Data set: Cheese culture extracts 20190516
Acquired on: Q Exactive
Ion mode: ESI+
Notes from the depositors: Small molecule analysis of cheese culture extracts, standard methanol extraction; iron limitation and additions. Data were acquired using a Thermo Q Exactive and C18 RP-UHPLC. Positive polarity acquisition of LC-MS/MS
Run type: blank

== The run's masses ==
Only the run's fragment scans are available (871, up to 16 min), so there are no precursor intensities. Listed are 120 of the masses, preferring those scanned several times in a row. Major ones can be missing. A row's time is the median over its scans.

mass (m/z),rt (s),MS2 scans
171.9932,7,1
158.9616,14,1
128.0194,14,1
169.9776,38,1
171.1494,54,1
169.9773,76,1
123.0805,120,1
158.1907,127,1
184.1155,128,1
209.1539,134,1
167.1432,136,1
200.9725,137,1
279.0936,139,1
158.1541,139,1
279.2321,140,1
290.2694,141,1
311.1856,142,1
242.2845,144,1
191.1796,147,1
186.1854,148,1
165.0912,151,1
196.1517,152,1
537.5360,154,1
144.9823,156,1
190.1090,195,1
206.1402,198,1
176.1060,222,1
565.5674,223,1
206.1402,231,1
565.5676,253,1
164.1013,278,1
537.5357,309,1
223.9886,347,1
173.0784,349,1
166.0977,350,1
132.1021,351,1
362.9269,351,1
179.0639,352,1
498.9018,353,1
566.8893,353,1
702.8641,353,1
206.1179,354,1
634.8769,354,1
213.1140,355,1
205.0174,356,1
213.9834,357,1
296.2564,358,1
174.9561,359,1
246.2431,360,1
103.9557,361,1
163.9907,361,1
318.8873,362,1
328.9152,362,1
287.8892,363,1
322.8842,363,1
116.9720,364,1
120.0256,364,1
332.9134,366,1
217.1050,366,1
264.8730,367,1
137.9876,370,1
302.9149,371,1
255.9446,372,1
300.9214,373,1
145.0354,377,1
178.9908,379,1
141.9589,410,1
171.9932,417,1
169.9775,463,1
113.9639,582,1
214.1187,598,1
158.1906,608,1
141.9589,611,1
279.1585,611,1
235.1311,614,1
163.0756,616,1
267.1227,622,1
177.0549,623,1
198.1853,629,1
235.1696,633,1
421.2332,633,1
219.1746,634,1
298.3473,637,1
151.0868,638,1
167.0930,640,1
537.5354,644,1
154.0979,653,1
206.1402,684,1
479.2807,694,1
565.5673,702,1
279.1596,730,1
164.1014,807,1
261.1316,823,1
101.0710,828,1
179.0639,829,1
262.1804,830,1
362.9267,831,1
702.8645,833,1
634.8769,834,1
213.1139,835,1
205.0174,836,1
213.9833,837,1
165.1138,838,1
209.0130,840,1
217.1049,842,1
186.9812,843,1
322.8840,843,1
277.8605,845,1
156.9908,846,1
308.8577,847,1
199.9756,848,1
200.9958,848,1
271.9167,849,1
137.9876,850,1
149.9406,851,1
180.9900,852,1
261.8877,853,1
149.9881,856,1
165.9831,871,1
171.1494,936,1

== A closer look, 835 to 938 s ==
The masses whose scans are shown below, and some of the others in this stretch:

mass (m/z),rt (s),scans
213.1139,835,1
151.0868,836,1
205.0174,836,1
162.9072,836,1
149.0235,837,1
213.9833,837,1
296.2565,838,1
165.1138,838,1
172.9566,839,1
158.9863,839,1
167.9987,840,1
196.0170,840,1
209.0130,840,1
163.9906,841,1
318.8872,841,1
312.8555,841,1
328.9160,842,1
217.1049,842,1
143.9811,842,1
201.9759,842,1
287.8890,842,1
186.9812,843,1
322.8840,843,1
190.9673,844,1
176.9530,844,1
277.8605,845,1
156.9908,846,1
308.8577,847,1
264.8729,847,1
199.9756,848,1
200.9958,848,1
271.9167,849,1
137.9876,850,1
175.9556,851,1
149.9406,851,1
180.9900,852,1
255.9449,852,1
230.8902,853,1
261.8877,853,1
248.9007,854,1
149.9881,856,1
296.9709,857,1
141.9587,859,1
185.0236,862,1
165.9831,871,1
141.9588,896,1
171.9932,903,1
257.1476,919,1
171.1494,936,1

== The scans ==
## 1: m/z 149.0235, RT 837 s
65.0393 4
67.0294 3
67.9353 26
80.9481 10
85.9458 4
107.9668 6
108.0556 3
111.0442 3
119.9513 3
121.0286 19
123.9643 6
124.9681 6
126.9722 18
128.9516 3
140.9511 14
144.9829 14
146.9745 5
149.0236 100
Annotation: Ion formula probably C8H5O3+. This scan alone may not settle the call.

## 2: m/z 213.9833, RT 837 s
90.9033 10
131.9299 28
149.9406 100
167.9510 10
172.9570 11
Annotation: Reads as inorganic or metal-containing ion.

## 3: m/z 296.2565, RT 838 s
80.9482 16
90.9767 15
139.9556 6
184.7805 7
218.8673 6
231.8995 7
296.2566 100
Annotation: Ion formula probably C16H35NNaO2+. Another ion of the same compound would help confirm this.

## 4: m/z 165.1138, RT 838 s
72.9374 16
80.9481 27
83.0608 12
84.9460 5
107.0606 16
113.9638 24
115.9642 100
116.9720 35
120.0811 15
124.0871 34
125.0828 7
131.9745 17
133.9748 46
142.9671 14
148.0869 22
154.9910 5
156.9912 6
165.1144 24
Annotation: Ion formula probably C8H13N4+. Some main peaks are unassigned, so the spectrum may be mixed.

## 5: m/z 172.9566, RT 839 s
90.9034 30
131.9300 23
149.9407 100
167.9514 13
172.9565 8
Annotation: Reads as inorganic or metal-containing ion.

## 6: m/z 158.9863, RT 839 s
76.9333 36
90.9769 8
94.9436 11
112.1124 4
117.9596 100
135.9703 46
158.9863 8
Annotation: Reads as inorganic or metal-containing ion.

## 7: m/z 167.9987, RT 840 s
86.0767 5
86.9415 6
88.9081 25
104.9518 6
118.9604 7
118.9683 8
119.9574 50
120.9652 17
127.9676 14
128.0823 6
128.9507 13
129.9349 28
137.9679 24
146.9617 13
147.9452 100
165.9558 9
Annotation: Reads as inorganic or metal-containing ion.

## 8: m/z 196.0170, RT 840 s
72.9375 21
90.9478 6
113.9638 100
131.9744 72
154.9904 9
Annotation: Reads as inorganic or metal-containing ion.

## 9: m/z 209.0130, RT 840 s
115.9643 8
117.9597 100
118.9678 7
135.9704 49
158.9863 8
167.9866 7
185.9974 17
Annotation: Reads as inorganic or metal-containing ion.

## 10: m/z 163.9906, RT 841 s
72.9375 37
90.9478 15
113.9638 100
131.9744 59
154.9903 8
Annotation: Reads as inorganic or metal-containing ion.

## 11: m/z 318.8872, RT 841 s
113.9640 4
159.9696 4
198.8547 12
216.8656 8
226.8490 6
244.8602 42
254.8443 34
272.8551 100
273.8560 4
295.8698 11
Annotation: Reads as inorganic or metal-containing ion.

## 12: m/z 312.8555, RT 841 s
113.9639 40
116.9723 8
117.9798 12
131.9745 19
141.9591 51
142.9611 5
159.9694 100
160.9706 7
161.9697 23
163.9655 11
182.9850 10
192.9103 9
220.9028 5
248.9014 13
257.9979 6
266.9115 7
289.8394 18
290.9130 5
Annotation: Reads as inorganic or metal-containing ion.

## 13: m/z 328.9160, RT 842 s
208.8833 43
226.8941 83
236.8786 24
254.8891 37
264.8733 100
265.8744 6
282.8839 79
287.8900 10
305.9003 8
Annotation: Reads as inorganic or metal-containing ion.

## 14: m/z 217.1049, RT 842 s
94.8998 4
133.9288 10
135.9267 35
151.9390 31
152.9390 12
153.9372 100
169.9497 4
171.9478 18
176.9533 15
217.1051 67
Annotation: Reads as inorganic or metal-containing ion.

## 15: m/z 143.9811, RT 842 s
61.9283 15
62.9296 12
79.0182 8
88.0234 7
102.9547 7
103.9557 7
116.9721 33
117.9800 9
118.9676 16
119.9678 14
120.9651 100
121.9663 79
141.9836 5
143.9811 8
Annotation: Reads as inorganic or metal-containing ion.

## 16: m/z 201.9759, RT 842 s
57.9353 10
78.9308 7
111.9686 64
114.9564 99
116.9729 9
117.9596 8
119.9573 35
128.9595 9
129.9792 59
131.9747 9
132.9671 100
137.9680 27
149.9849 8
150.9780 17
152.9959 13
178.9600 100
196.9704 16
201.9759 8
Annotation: Reads as inorganic or metal-containing ion.

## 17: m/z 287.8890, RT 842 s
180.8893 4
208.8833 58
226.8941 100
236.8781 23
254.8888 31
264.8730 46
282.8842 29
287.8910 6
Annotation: Reads as inorganic or metal-containing ion.

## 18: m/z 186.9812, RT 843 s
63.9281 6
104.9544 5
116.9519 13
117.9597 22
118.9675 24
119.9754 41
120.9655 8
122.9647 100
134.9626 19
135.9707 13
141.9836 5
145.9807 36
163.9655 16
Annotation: Reads as inorganic or metal-containing ion.

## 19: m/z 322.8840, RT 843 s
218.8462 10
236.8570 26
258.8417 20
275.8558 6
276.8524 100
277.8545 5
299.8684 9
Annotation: Reads as inorganic or metal-containing ion.

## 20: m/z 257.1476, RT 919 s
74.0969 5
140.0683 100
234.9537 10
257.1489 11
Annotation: Ion formula probably C10H22N2NaO4+.
Assigned peaks: m/z 257.1489 C10H22N2NaO4+ (precursor); m/z 140.0683 C5H11NNaO2+; m/z 74.0969 C4H12N+

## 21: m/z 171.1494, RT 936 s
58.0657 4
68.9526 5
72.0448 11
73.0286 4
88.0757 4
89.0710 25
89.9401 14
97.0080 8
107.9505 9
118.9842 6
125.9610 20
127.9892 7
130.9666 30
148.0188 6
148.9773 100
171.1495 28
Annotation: Ion formula probably C9H19N2O+. Some main peaks are unassigned, so the spectrum may be mixed.

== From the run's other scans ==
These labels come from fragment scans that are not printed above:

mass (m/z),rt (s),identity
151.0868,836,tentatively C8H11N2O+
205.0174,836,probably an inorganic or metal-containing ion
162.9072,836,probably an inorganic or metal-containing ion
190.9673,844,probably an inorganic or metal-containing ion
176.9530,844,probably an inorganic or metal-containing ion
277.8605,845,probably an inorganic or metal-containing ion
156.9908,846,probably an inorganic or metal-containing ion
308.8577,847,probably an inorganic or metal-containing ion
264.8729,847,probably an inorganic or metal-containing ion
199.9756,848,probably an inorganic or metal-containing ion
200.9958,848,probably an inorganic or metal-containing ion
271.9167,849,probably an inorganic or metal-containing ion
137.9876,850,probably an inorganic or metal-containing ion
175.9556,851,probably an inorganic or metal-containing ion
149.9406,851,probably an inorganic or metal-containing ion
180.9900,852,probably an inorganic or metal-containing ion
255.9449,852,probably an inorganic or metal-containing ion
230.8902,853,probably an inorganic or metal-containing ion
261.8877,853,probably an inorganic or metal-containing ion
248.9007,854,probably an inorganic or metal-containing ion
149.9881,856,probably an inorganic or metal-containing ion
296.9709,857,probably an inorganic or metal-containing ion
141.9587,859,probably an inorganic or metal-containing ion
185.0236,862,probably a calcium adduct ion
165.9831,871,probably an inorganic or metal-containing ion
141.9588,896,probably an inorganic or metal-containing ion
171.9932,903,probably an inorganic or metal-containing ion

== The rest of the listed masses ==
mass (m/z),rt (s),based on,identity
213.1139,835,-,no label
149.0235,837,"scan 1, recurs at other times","tentatively C8H5O3+ (perhaps background, or a peak's tail)"
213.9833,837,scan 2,probably an inorganic or metal-containing ion
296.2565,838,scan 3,tentatively C16H35NNaO2+
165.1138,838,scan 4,tentatively C8H13N4+ (the spectrum may be mixed)
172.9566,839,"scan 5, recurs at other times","probably an inorganic or metal-containing ion (perhaps background, or a peak's tail)"
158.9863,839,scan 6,probably an inorganic or metal-containing ion
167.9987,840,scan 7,probably an inorganic or metal-containing ion
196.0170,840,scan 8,probably an inorganic or metal-containing ion
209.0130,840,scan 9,probably an inorganic or metal-containing ion
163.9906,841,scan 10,probably an inorganic or metal-containing ion
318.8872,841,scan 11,probably an inorganic or metal-containing ion
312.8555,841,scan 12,probably an inorganic or metal-containing ion
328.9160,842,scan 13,probably an inorganic or metal-containing ion
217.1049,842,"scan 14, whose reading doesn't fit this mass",no label
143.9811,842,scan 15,probably an inorganic or metal-containing ion
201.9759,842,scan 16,probably an inorganic or metal-containing ion
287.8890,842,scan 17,probably an inorganic or metal-containing ion
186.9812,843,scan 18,probably an inorganic or metal-containing ion
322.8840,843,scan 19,probably an inorganic or metal-containing ion
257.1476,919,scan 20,tentatively C10H22N2NaO4+
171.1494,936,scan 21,tentatively C9H19N2O+ (the spectrum may be mixed)